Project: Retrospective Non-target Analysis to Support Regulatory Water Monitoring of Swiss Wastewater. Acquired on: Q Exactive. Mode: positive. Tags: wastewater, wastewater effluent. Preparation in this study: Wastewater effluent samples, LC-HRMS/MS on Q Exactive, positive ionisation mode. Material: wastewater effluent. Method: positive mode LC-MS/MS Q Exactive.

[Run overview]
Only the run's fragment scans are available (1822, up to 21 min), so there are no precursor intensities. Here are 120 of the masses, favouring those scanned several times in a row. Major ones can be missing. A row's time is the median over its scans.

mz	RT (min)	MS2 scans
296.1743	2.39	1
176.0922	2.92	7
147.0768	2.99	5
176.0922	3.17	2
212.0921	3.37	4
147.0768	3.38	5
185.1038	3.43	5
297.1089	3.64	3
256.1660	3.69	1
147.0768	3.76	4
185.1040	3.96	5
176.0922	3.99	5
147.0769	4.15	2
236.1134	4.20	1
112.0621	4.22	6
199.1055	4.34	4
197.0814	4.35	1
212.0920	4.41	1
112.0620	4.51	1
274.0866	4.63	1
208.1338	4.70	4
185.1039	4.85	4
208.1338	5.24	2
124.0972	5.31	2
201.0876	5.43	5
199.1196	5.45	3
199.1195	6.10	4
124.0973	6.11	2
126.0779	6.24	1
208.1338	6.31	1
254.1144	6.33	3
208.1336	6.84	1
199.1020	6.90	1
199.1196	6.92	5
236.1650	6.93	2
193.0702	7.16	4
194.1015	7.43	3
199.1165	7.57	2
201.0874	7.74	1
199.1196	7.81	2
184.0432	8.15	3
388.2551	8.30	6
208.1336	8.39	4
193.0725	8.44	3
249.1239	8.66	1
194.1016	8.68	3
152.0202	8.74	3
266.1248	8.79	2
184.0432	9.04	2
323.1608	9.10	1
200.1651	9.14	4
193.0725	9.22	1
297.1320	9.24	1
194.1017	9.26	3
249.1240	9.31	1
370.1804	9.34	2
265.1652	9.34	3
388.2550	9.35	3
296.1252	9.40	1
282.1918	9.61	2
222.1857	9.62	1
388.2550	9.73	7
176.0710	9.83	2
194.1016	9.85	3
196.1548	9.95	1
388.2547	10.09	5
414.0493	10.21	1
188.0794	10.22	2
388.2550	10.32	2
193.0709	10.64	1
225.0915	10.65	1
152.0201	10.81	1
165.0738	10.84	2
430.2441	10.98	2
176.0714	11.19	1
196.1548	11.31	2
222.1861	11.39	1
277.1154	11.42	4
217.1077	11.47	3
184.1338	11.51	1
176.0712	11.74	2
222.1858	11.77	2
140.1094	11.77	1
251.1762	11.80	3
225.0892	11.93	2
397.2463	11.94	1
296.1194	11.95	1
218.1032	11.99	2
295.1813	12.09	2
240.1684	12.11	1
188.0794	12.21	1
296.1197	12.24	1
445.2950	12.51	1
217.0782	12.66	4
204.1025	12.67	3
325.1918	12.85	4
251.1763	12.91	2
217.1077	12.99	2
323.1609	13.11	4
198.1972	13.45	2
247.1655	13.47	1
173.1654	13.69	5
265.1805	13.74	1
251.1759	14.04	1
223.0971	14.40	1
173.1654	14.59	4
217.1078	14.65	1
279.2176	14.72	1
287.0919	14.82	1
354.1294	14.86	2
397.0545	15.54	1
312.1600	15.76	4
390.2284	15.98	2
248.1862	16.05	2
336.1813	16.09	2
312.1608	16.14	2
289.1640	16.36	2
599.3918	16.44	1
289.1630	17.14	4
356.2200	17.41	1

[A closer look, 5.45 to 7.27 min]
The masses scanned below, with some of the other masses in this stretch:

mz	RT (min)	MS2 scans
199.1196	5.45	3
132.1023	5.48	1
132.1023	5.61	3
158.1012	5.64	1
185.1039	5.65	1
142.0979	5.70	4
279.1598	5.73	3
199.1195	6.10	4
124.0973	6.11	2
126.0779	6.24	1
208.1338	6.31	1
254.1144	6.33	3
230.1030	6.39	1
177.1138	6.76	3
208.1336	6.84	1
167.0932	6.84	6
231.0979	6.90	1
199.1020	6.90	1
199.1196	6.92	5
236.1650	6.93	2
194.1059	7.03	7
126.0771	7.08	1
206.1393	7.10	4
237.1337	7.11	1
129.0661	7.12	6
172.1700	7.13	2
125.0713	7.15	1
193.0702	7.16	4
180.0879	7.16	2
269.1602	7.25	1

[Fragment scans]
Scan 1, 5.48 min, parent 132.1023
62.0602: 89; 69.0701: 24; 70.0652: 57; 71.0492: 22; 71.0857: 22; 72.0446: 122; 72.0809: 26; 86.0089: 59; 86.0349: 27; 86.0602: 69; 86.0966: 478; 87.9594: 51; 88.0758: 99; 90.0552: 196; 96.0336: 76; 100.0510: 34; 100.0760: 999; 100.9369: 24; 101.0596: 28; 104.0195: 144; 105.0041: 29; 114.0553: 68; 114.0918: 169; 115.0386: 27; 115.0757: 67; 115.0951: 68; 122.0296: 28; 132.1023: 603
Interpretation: C6H14NO2+; most likely C6H13NO2 as [M+H]+. No structure assigned. (p = 0.99).
Possible structures for C6H13NO2 [M+H]+ (probability): Leucine, CC(C)CC(N)C(=O)O 13%; NAE 4:0, CCCC(=O)NCCO 5%; N-(2-hydroxyethyl)-2-methylpropanamide, CC(C)C(=O)NCCO 3%; other 79%
Assigned peaks: 132.1023 precursor; 115.0757 C6H11O2+ loss of NH3; 114.0918 C6H12NO+ loss of H2O; 100.0760 C5H10NO+ loss of CH4O; 90.0552 C3H8NO2+ loss of C3H6; 88.0758 C4H10NO+ loss of C2H4O; 86.0966 C5H12N+ loss of CH2O2; 86.0602 C4H8NO+ loss of C2H6O; 72.0446 C3H6NO+ loss of C3H8O; 70.0652 C4H8N+ loss of C2H6O2; 62.0602 C2H8NO+ loss of C4H6O

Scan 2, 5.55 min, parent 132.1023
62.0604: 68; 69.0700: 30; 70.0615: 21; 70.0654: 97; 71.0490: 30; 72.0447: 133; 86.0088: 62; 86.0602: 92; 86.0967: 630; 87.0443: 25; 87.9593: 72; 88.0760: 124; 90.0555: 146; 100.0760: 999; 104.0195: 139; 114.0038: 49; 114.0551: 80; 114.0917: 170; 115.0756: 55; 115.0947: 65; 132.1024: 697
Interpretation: C6H14NO2+; most likely C6H13NO2 as [M+H]+. No structure assigned. (p = 0.99).
Possible structures for C6H13NO2 [M+H]+ (probability): Leucine, CC(C)CC(N)C(=O)O 13%; NAE 4:0, CCCC(=O)NCCO 5%; N-(2-hydroxyethyl)-2-methylpropanamide, CC(C)C(=O)NCCO 3%; other 79%
Assigned peaks: 132.1024 precursor; 115.0756 C6H11O2+ loss of NH3; 114.0917 C6H12NO+ loss of H2O; 100.0760 C5H10NO+ loss of CH4O; 90.0555 C3H8NO2+ loss of C3H6; 88.0760 C4H10NO+ loss of C2H4O; 86.0967 C5H12N+ loss of CH2O2; 86.0602 C4H8NO+ loss of C2H6O; 72.0447 C3H6NO+ loss of C3H8O; 70.0654 C4H8N+ loss of C2H6O2; 62.0604 C2H8NO+ loss of C4H6O

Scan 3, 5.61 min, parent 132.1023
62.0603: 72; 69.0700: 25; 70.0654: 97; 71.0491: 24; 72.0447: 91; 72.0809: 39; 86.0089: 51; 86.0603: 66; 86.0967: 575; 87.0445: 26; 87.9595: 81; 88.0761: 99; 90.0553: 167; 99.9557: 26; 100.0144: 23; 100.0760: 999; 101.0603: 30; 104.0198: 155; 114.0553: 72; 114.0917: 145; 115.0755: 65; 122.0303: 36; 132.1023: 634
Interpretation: C6H14NO2+; most likely C6H13NO2 as [M+H]+. No structure assigned. (p = 0.99).
Possible structures for C6H13NO2 [M+H]+ (probability): Leucine, CC(C)CC(N)C(=O)O 13%; NAE 4:0, CCCC(=O)NCCO 5%; N-(2-hydroxyethyl)-2-methylpropanamide, CC(C)C(=O)NCCO 3%; other 79%
Assigned peaks: 132.1023 precursor; 115.0755 C6H11O2+ loss of NH3; 114.0917 C6H12NO+ loss of H2O; 100.0760 C5H10NO+ loss of CH4O; 90.0553 C3H8NO2+ loss of C3H6; 88.0761 C4H10NO+ loss of C2H4O; 86.0967 C5H12N+ loss of CH2O2; 86.0603 C4H8NO+ loss of C2H6O; 72.0447 C3H6NO+ loss of C3H8O; 70.0654 C4H8N+ loss of C2H6O2; 62.0603 C2H8NO+ loss of C4H6O

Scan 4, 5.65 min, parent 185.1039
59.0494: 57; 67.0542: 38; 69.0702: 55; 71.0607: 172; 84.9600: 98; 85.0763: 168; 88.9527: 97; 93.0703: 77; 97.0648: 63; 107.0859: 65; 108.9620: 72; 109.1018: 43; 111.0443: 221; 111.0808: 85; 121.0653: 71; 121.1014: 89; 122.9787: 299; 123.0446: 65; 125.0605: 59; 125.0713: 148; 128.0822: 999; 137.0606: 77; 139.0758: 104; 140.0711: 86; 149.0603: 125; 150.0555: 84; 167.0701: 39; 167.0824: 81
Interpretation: C7H13N4O2+; most likely C7H12N4O2 as [M+H]+. No structure assigned. (p = 0.97).
Possible structures for C7H12N4O2 [M+H]+ (probability): CN1C(=O)N(C)C2C1NC(=O)N2C 10%; other 90%
Assigned peaks: 128.0822 C5H10N3O+ loss of C2H3NO; 125.0713 C6H9N2O+ loss of CH4N2O; 85.0763 C4H9N2+; 71.0607 C3H7N2+; 69.0702 C5H9+; 59.0494 C3H7O+

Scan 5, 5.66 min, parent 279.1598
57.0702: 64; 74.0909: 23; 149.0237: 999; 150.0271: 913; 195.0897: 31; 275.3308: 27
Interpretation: C16H23O4+; most likely C16H22O4 as [M+H]+. No structure assigned. (p = 0.96).
Possible structures for C16H22O4 [M+H]+ (probability): Dibutyl phthalate, CCCCOC(=O)c1ccccc1C(=O)OCCCC 29%; Diisobutyl phthalate, CC(C)COC(=O)c1ccccc1C(=O)OCC(C)C 9%; Octyl hydrogen phthalate, CCCCCCCCOC(=O)c1ccccc1C(=O)O 4%; other 58%
Assigned peaks: 149.0237 C8H5O3+; 57.0702 C4H9+

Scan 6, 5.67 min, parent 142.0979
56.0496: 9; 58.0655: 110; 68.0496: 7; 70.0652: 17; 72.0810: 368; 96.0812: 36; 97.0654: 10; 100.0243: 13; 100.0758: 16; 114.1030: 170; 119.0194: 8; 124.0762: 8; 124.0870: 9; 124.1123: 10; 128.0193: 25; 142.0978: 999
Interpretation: Ion formula C6H12N3O+; adduct and structure open. (p = 1.00).
Assigned peaks: 142.0978 precursor; 114.1030 C5H12N3+ loss of CO; 100.0758 C5H10NO+ loss of CH2N2; 72.0810 C4H10N+ loss of C2H2N2O; 70.0652 C4H8N+ loss of C2H4N2O; 58.0655 C3H8N+ loss of C3H4N2O

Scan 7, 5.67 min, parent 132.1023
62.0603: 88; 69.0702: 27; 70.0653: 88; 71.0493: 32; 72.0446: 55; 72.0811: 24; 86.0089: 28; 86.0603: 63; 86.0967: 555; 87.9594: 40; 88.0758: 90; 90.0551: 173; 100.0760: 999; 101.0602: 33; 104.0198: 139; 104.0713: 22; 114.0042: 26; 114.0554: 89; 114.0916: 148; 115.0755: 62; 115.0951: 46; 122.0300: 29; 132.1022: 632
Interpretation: C6H14NO2+; most likely C6H13NO2 as [M+H]+. No structure assigned. (p = 0.99).
Possible structures for C6H13NO2 [M+H]+ (probability): Leucine, CC(C)CC(N)C(=O)O 13%; NAE 4:0, CCCC(=O)NCCO 5%; N-(2-hydroxyethyl)-2-methylpropanamide, CC(C)C(=O)NCCO 3%; other 79%
Assigned peaks: 132.1022 precursor; 115.0755 C6H11O2+ loss of NH3; 114.0916 C6H12NO+ loss of H2O; 100.0760 C5H10NO+ loss of CH4O; 90.0551 C3H8NO2+ loss of C3H6; 88.0758 C4H10NO+ loss of C2H4O; 86.0967 C5H12N+ loss of CH2O2; 86.0603 C4H8NO+ loss of C2H6O; 72.0446 C3H6NO+ loss of C3H8O; 70.0653 C4H8N+ loss of C2H6O2; 62.0603 C2H8NO+ loss of C4H6O

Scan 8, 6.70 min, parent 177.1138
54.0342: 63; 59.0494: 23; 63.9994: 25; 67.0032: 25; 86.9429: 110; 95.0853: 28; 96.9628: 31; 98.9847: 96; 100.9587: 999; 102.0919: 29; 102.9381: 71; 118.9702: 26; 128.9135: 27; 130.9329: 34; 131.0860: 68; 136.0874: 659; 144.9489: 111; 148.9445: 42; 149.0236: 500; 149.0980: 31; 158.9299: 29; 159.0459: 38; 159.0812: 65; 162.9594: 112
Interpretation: Tentative composition C9H13N4+. Some main peaks are unassigned, so the spectrum may be mixed.

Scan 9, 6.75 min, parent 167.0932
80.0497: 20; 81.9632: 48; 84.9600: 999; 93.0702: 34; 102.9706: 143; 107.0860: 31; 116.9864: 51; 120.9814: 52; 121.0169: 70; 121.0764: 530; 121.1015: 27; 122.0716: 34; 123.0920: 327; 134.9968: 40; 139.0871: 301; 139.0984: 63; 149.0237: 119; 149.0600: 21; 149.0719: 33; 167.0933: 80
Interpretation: Tentative composition C7H11N4O+.

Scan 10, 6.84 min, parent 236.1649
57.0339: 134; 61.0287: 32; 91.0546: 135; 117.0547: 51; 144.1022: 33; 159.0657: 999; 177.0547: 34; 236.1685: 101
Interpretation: Ion formula C14H22NO2+; adduct and structure open. This scan alone may not settle the call. Some main peaks are unassigned, so the spectrum may be mixed.

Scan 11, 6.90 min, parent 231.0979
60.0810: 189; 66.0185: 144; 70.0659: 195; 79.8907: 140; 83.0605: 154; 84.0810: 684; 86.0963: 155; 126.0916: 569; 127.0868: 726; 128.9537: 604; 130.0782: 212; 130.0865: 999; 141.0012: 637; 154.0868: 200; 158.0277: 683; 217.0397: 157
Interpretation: Ion formula C9H15N2O5+; adduct and structure open. This scan alone may not settle the call. (p = 0.94).
Assigned peaks: 154.0868 C8H12NO2+ loss of CH3NO3; 130.0865 C6H12NO2+; 127.0868 C6H11N2O+; 126.0916 C7H12NO+; 86.0963 C5H12N+; 84.0810 C5H10N+; 83.0605 C4H7N2+; 70.0659 C4H8N+; 60.0810 C3H10N+

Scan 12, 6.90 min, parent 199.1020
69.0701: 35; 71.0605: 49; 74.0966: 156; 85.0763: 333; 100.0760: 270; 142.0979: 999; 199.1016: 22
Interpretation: Low-mass fragments fit 85.0763 C4H9N2+.

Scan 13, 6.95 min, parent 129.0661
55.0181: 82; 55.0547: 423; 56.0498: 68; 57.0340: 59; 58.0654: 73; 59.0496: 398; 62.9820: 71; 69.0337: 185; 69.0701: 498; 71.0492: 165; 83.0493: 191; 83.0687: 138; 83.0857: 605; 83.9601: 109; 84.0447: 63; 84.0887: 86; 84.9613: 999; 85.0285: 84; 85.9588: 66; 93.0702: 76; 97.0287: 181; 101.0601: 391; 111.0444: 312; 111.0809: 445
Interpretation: Ion formula C5H9N2O2+; adduct and structure open.

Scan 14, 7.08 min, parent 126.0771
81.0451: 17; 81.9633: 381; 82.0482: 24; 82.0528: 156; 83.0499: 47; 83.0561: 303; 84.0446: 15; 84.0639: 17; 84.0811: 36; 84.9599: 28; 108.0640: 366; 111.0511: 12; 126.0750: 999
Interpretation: Low-mass fragments fit 84.0811 C5H10N+.

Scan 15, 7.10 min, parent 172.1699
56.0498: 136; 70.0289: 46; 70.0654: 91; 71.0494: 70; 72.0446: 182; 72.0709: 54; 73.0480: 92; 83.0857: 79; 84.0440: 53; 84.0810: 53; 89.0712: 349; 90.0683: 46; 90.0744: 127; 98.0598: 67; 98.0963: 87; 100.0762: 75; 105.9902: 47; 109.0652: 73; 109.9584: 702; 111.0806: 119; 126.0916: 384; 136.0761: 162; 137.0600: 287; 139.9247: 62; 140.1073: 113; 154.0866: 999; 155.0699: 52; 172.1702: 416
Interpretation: C10H22NO+; most likely C10H21NO as [M+H]+. No structure assigned.

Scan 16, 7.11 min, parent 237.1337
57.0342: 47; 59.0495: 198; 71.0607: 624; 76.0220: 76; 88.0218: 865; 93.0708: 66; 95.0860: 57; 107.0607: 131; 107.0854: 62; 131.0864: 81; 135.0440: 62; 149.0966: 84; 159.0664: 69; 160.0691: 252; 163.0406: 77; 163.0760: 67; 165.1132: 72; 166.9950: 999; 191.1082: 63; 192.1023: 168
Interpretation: Ion formula C10H21O6+; adduct and structure open. This scan alone may not settle the call. Some main peaks are unassigned, so the spectrum may be mixed.

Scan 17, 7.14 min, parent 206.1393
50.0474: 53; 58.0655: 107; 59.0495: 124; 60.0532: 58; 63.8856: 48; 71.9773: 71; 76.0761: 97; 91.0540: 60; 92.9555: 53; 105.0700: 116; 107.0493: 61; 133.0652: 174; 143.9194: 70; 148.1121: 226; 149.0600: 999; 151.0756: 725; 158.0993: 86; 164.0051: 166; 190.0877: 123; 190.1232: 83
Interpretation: Tentative composition C9H20NO4+. The call may need more than this one scan. Some main peaks are unassigned, so the spectrum may be mixed.

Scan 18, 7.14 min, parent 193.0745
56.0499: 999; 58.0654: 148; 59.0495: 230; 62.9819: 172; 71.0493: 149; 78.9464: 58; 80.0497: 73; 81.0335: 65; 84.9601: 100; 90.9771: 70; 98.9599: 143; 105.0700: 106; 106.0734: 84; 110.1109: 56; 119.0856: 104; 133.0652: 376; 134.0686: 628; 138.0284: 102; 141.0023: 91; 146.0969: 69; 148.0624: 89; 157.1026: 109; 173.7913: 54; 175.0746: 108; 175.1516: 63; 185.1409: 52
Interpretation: Low-mass fragments fit 119.0856 C9H11+, 71.0493 C4H7O+, 59.0495 C3H7O+, 58.0654 C3H8N+, 56.0499 C3H6N+.

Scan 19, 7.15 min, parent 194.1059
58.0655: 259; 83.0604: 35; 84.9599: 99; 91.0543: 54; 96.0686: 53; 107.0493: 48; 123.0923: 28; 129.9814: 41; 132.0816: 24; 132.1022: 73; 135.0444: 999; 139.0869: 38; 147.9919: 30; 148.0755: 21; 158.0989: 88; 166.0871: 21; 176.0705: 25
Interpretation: Low-mass fragments fit 58.0655 C3H8N+.

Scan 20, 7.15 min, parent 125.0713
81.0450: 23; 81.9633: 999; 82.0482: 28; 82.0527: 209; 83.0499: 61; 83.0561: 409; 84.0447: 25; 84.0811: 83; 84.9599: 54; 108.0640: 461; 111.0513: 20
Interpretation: Ion formula C6H9N2O+; adduct and structure open. Another ion of the same compound would help confirm this. Some main peaks are unassigned, so the spectrum may be mixed.

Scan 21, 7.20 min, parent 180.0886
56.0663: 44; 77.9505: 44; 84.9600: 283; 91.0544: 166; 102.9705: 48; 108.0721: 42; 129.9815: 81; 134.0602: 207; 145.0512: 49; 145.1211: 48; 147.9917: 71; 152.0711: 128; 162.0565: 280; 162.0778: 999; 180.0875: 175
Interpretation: Precursor loses H2O to 162.0778. Ranked ion formulas (unconfirmed): C7H10N5O+ 0.74. If right, neutral C7H9N5O, [M+H]+. Under C7H10N5O+: fragment formulas: 162.0778 C7H8N5+, 145.0512 C7H5N4+.

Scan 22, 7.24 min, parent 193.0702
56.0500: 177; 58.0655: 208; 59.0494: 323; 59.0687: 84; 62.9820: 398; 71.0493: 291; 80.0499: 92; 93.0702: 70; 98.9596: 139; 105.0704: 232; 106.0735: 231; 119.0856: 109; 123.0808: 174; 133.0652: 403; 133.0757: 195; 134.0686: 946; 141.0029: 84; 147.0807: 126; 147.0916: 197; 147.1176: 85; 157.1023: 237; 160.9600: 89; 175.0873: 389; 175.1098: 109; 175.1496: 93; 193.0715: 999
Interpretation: Low-mass fragments fit 123.0808 C8H11O+, 119.0856 C9H11+, 105.0704 C8H9+, 93.0702 C7H9+, 71.0493 C4H7O+, 59.0494 C3H7O+, 58.0655 C3H8N+, 56.0500 C3H6N+.

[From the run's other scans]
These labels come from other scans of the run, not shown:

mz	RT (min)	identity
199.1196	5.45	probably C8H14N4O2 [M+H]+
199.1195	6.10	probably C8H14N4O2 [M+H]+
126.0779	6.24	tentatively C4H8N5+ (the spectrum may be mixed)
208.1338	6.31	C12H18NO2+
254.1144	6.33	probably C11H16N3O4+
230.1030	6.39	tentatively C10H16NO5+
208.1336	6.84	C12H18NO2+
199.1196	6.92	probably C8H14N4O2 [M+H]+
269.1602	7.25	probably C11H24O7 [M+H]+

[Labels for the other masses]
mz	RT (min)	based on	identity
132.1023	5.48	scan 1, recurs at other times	probably C6H13NO2 [M+H]+ (perhaps background, or a peak's tail)
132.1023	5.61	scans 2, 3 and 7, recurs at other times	probably C6H13NO2 [M+H]+ (perhaps background, or a peak's tail)
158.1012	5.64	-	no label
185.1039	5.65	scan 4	probably C7H12N4O2 [M+H]+
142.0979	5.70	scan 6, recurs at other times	C6H12N3O+ (perhaps background, or a peak's tail)
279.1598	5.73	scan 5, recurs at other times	probably C16H22O4 [M+H]+ (perhaps background, or a peak's tail)
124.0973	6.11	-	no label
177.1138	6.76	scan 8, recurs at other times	tentatively C9H13N4+ (the spectrum may be mixed) (perhaps background, or a peak's tail)
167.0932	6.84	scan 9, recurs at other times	tentatively C7H11N4O+ (perhaps background, or a peak's tail)
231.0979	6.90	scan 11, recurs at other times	probably C9H15N2O5+ (perhaps background, or a peak's tail)
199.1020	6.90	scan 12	no label
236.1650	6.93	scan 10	probably C14H22NO2+ (the spectrum may be mixed)
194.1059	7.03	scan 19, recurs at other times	no label (perhaps background, or a peak's tail)
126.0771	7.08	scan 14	no label
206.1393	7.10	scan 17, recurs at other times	tentatively C9H20NO4+ (the spectrum may be mixed) (perhaps background, or a peak's tail)
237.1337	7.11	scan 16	probably C10H21O6+ (the spectrum may be mixed)
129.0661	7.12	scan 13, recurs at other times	probably C5H9N2O2+ (perhaps background, or a peak's tail)
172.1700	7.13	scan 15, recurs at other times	probably C10H21NO [M+H]+ (perhaps background, or a peak's tail)
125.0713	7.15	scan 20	probably C6H9N2O+ (the spectrum may be mixed)
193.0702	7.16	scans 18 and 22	no label
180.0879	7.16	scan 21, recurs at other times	no label (perhaps background, or a peak's tail)